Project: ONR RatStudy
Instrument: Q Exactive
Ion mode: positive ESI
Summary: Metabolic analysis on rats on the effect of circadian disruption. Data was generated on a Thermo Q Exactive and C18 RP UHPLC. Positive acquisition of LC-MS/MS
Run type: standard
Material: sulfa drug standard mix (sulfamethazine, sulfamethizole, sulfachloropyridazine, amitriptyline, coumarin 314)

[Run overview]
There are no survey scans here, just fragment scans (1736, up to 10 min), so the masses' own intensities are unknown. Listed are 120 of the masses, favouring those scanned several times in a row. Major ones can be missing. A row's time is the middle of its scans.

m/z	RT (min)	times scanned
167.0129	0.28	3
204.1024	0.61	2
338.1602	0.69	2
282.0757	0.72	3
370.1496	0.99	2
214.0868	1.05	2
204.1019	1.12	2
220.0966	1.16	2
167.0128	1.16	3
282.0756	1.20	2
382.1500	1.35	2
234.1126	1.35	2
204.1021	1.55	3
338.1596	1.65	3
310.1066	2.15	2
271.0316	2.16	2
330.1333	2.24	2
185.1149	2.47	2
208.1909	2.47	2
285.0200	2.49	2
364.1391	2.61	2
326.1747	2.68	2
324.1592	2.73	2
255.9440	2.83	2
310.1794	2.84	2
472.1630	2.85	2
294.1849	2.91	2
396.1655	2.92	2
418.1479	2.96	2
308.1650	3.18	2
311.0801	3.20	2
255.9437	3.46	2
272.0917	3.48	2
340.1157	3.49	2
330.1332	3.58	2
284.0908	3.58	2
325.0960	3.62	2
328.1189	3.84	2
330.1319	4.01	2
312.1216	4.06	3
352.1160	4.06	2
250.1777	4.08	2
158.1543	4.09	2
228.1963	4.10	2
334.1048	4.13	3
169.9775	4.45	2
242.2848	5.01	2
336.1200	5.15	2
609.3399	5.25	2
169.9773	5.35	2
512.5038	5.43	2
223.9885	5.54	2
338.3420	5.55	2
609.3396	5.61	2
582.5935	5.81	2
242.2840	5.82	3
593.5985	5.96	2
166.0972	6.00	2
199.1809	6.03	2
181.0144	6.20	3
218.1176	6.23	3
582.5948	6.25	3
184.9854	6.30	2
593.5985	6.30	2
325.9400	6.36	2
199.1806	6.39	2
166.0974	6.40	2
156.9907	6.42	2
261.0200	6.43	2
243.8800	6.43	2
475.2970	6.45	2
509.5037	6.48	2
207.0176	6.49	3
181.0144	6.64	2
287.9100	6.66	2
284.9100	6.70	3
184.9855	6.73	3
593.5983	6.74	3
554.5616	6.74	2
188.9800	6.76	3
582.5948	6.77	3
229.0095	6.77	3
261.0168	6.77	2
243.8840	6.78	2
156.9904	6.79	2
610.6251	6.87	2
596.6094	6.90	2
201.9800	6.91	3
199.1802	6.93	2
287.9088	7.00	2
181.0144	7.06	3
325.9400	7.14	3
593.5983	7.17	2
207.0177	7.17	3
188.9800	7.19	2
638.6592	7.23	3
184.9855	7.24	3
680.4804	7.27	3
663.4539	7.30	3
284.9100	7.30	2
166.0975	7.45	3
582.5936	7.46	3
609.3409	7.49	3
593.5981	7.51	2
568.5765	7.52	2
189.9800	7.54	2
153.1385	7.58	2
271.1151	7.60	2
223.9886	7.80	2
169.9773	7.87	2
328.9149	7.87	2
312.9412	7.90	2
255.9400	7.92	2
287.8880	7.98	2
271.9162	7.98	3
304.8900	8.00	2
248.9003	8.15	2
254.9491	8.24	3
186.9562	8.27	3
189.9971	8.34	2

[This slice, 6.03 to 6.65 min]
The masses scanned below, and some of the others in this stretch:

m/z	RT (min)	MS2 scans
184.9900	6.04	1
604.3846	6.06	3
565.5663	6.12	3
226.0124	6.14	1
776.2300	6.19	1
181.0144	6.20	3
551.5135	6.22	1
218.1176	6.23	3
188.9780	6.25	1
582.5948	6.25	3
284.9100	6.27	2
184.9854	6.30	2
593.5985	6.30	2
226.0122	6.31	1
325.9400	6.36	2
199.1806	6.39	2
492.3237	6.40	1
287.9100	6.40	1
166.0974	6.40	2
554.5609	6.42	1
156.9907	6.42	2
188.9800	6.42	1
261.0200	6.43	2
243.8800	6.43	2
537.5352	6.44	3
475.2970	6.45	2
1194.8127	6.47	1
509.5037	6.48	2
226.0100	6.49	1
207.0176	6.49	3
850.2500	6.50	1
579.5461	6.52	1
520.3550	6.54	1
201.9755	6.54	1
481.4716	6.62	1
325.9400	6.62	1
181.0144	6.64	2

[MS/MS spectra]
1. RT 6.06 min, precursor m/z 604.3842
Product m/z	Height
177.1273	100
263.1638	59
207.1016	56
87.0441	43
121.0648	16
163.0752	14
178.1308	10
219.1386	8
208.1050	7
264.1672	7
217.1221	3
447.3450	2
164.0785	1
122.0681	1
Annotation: Likely Cc1cc(CCC(=O)OCCOCCOCCOC(=O)CCc2cc(C)c(O)c(C(C)(C)C)c2)cc(C(C)(C)C)c1O (C34H50O8, [M+NH4]+). Class: Benzene and substituted derivatives.
Peak formulas, by exact mass: 263.1638 = C16H23O3+ (piece *CCOC(=O)CCc1cc(C)c(O)c(C(C)(C)C)c1); 219.1386 = C14H19O2+ (piece *C(=O)CCc1cc(C)c(O)c(C(C)(C)C)c1); 207.1016 = C12H15O3+; 177.1273 = C12H17O+ (piece *Cc1cc(C)c(O)c(C(C)(C)C)c1); 163.0752 = C10H11O2+; 121.0648 = C8H9O+; 87.0441 = C4H7O2+
Candidates for C34H50O8 [M+NH4]+, with the chance of each: Cc1cc(CCC(=O)OCCOCCOCCOC(=O)CCc2cc(C)c(O)c(C(C)(C)C)c2)cc(C(C)(C)C)c1O, p=85%; not listed, p=15%

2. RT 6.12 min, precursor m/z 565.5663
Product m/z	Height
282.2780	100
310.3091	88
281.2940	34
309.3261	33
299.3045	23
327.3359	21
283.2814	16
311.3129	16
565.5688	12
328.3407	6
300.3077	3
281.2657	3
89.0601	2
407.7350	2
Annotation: Likely N-[2-(hexadecanoylamino)ethyl]octadecanamide, CCCCCCCCCCCCCCCCCC(=O)NCCNC(=O)CCCCCCCCCCCCCCC or a close isomer (C36H72N2O2, [M+H]+). Class: Fatty Acyls.
Peak formulas, by exact mass: 565.5688 = precursor; 327.3359 = C20H43N2O+; 310.3091 = C20H40NO+; 309.3261 = C20H41N2+; 299.3045 = C18H39N2O+; 282.2780 = C18H36NO+; 281.2940 = C18H37N2+

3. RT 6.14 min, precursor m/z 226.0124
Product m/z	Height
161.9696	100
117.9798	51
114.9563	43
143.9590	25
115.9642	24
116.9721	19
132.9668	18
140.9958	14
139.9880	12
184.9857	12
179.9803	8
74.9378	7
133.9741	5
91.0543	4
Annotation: Reads as inorganic or metal-containing ion.

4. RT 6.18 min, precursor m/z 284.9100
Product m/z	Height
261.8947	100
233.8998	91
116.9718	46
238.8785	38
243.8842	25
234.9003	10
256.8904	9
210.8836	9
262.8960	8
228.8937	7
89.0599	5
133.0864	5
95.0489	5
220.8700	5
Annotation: Reads as inorganic or metal-containing ion.

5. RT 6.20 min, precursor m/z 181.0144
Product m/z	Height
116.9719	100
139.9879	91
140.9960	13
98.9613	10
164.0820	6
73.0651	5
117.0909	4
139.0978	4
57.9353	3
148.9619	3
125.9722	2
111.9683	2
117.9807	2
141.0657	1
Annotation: Reads as inorganic or metal-containing ion.

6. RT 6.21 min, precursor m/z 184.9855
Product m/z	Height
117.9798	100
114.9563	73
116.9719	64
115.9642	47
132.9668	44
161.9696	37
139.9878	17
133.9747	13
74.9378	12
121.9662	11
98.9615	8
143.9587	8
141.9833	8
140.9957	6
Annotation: Reads as inorganic or metal-containing ion.

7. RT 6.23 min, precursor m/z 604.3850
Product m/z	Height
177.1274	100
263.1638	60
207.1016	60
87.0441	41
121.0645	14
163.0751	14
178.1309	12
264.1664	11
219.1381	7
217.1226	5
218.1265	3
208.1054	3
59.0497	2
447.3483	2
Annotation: Likely Cc1cc(CCC(=O)OCCOCCOCCOC(=O)CCc2cc(C)c(O)c(C(C)(C)C)c2)cc(C(C)(C)C)c1O (C34H50O8, [M+NH4]+). Class: Benzene and substituted derivatives.
Peak formulas, by exact mass: 263.1638 = C16H23O3+ (piece *CCOC(=O)CCc1cc(C)c(O)c(C(C)(C)C)c1); 219.1381 = C14H19O2+ (piece *C(=O)CCc1cc(C)c(O)c(C(C)(C)C)c1); 217.1226 = C14H17O2+; 207.1016 = C12H15O3+; 177.1274 = C12H17O+ (piece *Cc1cc(C)c(O)c(C(C)(C)C)c1); 163.0751 = C10H11O2+; 121.0645 = C8H9O+; 87.0441 = C4H7O2+
Candidates for C34H50O8 [M+NH4]+, with the chance of each: Cc1cc(CCC(=O)OCCOCCOCCOC(=O)CCc2cc(C)c(O)c(C(C)(C)C)c2)cc(C(C)(C)C)c1O, p=85%; not listed, p=15%

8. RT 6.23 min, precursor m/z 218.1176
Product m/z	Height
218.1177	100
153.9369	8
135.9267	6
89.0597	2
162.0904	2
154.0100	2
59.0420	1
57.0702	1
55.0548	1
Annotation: Ion formula probably C13H16NO2+. A better scan would help confirm this.

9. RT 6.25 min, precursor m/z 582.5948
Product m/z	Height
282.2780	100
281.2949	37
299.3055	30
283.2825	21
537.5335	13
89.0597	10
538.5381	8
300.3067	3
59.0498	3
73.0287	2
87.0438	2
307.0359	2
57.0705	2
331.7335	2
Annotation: Likely N-[2-(hexadecanoylamino)ethyl]octadecanamide, CCCCCCCCCCCCCCCCCC(=O)NCCNC(=O)CCCCCCCCCCCCCCC or a close isomer (C36H72N2O2, [M+NH4]+).
Peak formulas, by exact mass: 537.5335 = C34H69N2O2+ (C2H7N lost); 299.3055 = C18H39N2O+; 282.2780 = C18H36NO+; 281.2949 = C18H37N2+

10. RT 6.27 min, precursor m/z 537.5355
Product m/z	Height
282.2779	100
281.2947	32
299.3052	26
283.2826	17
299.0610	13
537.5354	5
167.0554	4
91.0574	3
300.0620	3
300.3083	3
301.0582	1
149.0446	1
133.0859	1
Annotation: Likely N-[2-(hexadecanoylamino)ethyl]hexadecanamide, CCCCCCCCCCCCCCCC(=O)NCCNC(=O)CCCCCCCCCCCCCCC or a close isomer (C34H68N2O2, [M+H]+). Class: Fatty Acyls.
Peak formulas, by exact mass: 537.5354 = precursor; 299.3052 = C18H39N2O+; 282.2779 = C18H36NO+; 281.2947 = C18H37N2+

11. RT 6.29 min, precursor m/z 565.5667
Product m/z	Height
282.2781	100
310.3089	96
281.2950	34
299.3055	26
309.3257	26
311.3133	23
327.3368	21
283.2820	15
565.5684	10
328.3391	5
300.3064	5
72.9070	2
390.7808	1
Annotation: Likely N-[2-(hexadecanoylamino)ethyl]octadecanamide, CCCCCCCCCCCCCCCCCC(=O)NCCNC(=O)CCCCCCCCCCCCCCC or a close isomer (C36H72N2O2, [M+H]+). Class: Fatty Acyls.
Peak formulas, by exact mass: 565.5684 = precursor; 327.3368 = C20H43N2O+; 310.3089 = C20H40NO+; 309.3257 = C20H41N2+; 299.3055 = C18H39N2O+; 282.2781 = C18H36NO+; 281.2950 = C18H37N2+

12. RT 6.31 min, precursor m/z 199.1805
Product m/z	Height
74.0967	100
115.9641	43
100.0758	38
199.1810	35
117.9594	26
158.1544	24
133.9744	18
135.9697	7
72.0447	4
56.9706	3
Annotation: Likely formula C11H22N2O ([M+H]+, ion C11H23N2O+). Class: Organic carbonic acids and derivatives.
Peak formulas, by exact mass: 199.1810 = precursor; 158.1544 = C9H20NO+ (C2H3N lost); 100.0758 = C5H10NO+ (C6H13N lost); 74.0967 = C4H12N+ (C7H11NO lost); 72.0447 = C3H6NO+ (C8H17N lost)
Candidates for C11H22N2O [M+H]+, with the chance of each: 3-cyclohexyl-1,1-diethylurea, CCN(CC)C(=O)NC1CCCCC1, p=49%; not listed, p=51%

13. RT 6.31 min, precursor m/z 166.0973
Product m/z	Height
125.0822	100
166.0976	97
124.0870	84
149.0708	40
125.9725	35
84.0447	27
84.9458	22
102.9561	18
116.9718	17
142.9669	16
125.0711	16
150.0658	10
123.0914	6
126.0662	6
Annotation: Likely formula C8H11N3O ([M+H]+, ion C8H12N3O+).

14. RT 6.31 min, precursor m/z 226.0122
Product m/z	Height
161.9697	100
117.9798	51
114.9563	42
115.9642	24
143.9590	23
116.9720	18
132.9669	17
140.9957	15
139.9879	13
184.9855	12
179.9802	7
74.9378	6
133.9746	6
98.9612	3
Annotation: Reads as inorganic or metal-containing ion.

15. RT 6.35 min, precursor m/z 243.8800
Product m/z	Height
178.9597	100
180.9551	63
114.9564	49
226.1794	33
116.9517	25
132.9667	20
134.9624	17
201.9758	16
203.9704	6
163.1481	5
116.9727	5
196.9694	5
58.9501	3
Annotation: Reads as inorganic or metal-containing ion.

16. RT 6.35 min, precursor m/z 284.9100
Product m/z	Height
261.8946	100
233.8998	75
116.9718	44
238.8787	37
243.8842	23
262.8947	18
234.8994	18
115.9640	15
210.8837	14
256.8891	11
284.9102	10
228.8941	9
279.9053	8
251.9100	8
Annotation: Reads as inorganic or metal-containing ion.

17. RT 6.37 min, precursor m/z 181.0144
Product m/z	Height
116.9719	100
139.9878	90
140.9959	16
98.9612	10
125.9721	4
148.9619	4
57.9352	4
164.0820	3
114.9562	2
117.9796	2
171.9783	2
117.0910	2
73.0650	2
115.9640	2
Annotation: Reads as inorganic or metal-containing ion.

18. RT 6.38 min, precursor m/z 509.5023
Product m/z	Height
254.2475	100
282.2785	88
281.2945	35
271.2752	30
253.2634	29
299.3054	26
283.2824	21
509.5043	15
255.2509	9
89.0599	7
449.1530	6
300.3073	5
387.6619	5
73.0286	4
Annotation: Likely N-[2-(tetradecanoylamino)ethyl]hexadecanamide, CCCCCCCCCCCCCCCC(=O)NCCNC(=O)CCCCCCCCCCCCC or a close isomer (C32H64N2O2, [M+H]+).
Peak formulas, by exact mass: 509.5043 = precursor; 299.3054 = C18H39N2O+; 282.2785 = C18H36NO+; 281.2945 = C18H37N2+; 271.2752 = C16H35N2O+; 254.2475 = C16H32NO+; 253.2634 = C16H33N2+; 73.0286 = C3H5O2+

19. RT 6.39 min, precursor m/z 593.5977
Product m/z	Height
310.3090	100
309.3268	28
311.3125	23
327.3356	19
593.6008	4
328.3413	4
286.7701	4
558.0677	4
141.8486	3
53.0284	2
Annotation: Likely CCCCCCCCCCCCCCCCCC(=O)NCCNC(=O)CCCCCCCCCCCCCCCCC or a close isomer (C38H76N2O2, [M+H]+). Class: Fatty Acyls.
Peak formulas, by exact mass: 593.6008 = precursor; 327.3356 = C20H43N2O+; 310.3090 = C20H40NO+; 309.3268 = C20H41N2+

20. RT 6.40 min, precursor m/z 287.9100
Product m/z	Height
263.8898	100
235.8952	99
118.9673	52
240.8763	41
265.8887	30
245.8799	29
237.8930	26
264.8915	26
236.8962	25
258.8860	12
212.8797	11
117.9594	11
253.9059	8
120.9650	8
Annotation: Reads as inorganic or metal-containing ion.

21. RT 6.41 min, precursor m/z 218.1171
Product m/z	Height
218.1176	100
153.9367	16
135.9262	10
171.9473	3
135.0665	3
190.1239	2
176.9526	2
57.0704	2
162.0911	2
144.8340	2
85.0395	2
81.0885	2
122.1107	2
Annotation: Fragments with one fitting formula: 57.0704 C4H9+.

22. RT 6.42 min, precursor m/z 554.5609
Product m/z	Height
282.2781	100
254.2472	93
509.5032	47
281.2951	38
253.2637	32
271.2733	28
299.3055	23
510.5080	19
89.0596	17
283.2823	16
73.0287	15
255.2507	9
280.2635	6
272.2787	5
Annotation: Ion formula probably C34H72N3O2+. This ion alone may not settle the call.
Peak formulas, by exact mass: 509.5032 = C32H65N2O2+ (C2H7N lost); 299.3055 = C18H39N2O+; 282.2781 = C18H36NO+; 281.2951 = C18H37N2+; 280.2635 = C18H34NO+; 271.2733 = C16H35N2O+; 254.2472 = C16H32NO+; 253.2637 = C16H33N2+; 73.0287 = C3H5O2+

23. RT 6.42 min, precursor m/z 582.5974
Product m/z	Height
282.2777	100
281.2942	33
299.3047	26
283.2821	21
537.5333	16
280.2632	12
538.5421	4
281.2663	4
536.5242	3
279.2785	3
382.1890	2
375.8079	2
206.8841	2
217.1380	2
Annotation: Likely N-[2-(hexadecanoylamino)ethyl]octadecanamide, CCCCCCCCCCCCCCCCCC(=O)NCCNC(=O)CCCCCCCCCCCCCCC or a close isomer (C36H72N2O2, [M+NH4]+).
Peak formulas, by exact mass: 537.5333 = C34H69N2O2+ (C2H7N lost); 299.3047 = C18H39N2O+; 282.2777 = C18H36NO+; 281.2942 = C18H37N2+; 280.2632 = C18H34NO+

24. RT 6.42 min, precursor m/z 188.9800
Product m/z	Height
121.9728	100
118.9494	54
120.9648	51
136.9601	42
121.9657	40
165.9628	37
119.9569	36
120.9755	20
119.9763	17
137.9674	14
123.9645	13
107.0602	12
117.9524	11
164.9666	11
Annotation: Reads as inorganic or metal-containing ion.

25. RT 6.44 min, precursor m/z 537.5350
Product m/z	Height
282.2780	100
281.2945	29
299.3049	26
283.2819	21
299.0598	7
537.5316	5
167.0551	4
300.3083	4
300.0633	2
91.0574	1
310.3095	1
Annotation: Tentatively N-[2-(hexadecanoylamino)ethyl]hexadecanamide, CCCCCCCCCCCCCCCC(=O)NCCNC(=O)CCCCCCCCCCCCCCC or a related isomer (C34H68N2O2, [M+H]+). Class: Fatty Acyls.
Peak formulas, by exact mass: 537.5316 = precursor; 299.3049 = C18H39N2O+; 282.2780 = C18H36NO+; 281.2945 = C18H37N2+

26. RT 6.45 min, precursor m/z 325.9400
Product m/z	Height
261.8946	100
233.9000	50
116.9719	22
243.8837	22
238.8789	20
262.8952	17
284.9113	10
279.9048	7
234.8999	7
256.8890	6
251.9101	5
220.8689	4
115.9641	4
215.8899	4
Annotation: Reads as inorganic or metal-containing ion.

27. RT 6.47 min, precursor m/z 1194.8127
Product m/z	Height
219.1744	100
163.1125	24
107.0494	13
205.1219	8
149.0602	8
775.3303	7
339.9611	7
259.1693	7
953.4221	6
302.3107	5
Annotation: Likely Antioxidant 1010, CC(C)(C)c1cc(CCC(=O)OCC(COC(=O)CCc2cc(C(C)(C)C)c(O)c(C(C)(C)C)c2)(COC(=O)CCc2cc(C(C)(C)C)c(O)c(C(C)(C)C)c2)COC(=O)CCc2cc(C(C)(C)C)c(O)c(C(C)(C)C)c2)cc(C(C)(C)C)c1O (C73H108O12, [M+NH4]+).
Peak formulas, by exact mass: 259.1693 = C17H23O2+; 219.1744 = C15H23O+ (piece *Cc1cc(C(C)(C)C)c(O)c(C(C)(C)C)c1); 205.1219 = C13H17O2+; 163.1125 = C11H15O+; 149.0602 = C9H9O2+; 107.0494 = C7H7O+ hydroxybenzyl
Candidates for C73H108O12 [M+NH4]+, with the chance of each: Antioxidant 1010, CC(C)(C)c1cc(CCC(=O)OCC(COC(=O)CCc2cc(C(C)(C)C)c(O)c(C(C)(C)C)c2)(COC(=O)CCc2cc(C(C)(C)C)c(O)c(C(C)(C)C)c2)COC(=O)CCc2cc(C(C)(C)C)c(O)c(C(C)(C)C)c2)cc(C(C)(C)C)c1O, p=88%; not listed, p=12%

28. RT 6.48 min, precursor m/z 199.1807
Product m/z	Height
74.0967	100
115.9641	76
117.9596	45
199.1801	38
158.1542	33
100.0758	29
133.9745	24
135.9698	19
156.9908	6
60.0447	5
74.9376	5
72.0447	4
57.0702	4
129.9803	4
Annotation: Ion formula probably C11H23N2O+.

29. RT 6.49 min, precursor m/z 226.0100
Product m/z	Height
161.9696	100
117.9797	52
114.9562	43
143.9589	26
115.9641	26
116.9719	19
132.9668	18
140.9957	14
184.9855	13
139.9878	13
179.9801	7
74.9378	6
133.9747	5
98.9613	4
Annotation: Reads as inorganic or metal-containing ion.

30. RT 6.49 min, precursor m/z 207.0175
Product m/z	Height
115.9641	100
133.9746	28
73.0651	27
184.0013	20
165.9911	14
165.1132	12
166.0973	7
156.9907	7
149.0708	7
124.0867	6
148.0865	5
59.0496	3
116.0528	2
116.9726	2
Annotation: Unknown.

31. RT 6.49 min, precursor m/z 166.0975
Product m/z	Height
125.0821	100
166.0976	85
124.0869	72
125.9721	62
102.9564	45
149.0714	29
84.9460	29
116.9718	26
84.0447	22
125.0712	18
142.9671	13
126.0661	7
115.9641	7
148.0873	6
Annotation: Likely formula C8H11N3O ([M+H]+, ion C8H12N3O+).

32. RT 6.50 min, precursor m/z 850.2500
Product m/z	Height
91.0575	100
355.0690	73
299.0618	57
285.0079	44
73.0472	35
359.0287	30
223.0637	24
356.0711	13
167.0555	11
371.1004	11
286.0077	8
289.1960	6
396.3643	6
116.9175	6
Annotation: Reads as siloxane background ion.

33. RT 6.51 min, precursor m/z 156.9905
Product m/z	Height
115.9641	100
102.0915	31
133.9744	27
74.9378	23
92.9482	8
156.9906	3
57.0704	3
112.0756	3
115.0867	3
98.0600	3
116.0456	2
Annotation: Reads as inorganic or metal-containing ion. A better scan would help confirm this.

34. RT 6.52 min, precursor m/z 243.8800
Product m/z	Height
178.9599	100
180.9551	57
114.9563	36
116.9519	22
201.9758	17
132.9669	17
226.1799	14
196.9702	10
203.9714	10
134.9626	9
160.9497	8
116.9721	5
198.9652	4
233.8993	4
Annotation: Reads as inorganic or metal-containing ion.

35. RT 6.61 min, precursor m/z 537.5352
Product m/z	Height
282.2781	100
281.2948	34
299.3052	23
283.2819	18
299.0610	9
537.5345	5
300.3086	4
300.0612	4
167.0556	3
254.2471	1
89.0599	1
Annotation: Likely N-[2-(hexadecanoylamino)ethyl]hexadecanamide, CCCCCCCCCCCCCCCC(=O)NCCNC(=O)CCCCCCCCCCCCCCC or a close isomer (C34H68N2O2, [M+H]+). Class: Fatty Acyls.
Peak formulas, by exact mass: 537.5345 = precursor; 299.3052 = C18H39N2O+; 282.2781 = C18H36NO+; 281.2948 = C18H37N2+

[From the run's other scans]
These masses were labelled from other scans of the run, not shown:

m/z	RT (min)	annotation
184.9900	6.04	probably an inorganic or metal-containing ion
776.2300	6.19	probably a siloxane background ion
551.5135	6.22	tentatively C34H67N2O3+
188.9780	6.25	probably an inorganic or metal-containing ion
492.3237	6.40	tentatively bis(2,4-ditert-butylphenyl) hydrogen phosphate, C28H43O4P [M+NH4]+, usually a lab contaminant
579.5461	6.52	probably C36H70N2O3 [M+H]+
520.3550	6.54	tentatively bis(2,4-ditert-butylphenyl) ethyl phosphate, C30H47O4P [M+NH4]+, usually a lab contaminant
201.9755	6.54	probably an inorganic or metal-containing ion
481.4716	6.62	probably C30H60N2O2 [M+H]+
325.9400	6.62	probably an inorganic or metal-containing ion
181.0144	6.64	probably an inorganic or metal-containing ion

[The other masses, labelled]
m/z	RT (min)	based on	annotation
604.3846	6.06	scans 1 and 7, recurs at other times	likely Cc1cc(CCC(=O)OCCOCCOCCOC(=O)CCc2cc(C)c(O)c(C(C)(C)C)c2)cc(C(C)(C)C)c1O, C34H50O8 [M+NH4]+, usually a lab contaminant (perhaps background, or a peak's tail)
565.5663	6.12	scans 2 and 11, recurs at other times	likely N-[2-(hexadecanoylamino)ethyl]octadecanamide or an isomer, C36H72N2O2 [M+H]+, usually a lab contaminant (perhaps background, or a peak's tail)
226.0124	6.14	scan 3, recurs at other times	probably an inorganic or metal-containing ion (perhaps background, or a peak's tail)
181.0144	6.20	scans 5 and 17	probably an inorganic or metal-containing ion
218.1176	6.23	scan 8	tentatively C13H16NO2+
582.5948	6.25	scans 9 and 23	likely N-[2-(hexadecanoylamino)ethyl]octadecanamide or an isomer, C36H72N2O2 [M+NH4]+, usually a lab contaminant
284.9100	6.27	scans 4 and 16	probably an inorganic or metal-containing ion
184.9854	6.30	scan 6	probably an inorganic or metal-containing ion
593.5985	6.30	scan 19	likely CCCCCCCCCCCCCCCCCC(=O)NCCNC(=O)CCCCCCCCCCCCCCCCC or an isomer, C38H76N2O2 [M+H]+, usually a lab contaminant
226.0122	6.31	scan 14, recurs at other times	probably an inorganic or metal-containing ion (perhaps background, or a peak's tail)
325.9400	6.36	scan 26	probably an inorganic or metal-containing ion
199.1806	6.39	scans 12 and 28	probably C11H22N2O [M+H]+
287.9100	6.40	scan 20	probably an inorganic or metal-containing ion
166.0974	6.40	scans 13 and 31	probably C8H11N3O [M+H]+
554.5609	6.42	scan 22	tentatively C34H72N3O2+
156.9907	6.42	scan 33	probably an inorganic or metal-containing ion
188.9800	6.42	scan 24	probably an inorganic or metal-containing ion
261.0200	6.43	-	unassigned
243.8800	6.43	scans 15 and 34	probably an inorganic or metal-containing ion
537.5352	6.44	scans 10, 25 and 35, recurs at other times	likely N-[2-(hexadecanoylamino)ethyl]hexadecanamide or an isomer, C34H68N2O2 [M+H]+, usually a lab contaminant (perhaps background, or a peak's tail)
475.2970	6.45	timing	probably [M+H]+ of the molecule that gives 492.3237 (C28H43O4P), usually a lab contaminant
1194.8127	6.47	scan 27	likely Antioxidant 1010, C73H108O12 [M+NH4]+, usually a lab contaminant
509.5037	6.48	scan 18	likely N-[2-(tetradecanoylamino)ethyl]hexadecanamide or an isomer, C32H64N2O2 [M+H]+, usually a lab contaminant
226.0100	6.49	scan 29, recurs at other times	probably an inorganic or metal-containing ion (perhaps background, or a peak's tail)
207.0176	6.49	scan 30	unassigned
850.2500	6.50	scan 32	probably a siloxane background ion

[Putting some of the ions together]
- At 6.40 min, 2 masses probably come from one molecule, tentatively bis(2,4-ditert-butylphenyl) hydrogen phosphate (C28H43O4P), usually a lab contaminant: 492.3237 [M+NH4]+ and 475.2970 [M+H]+.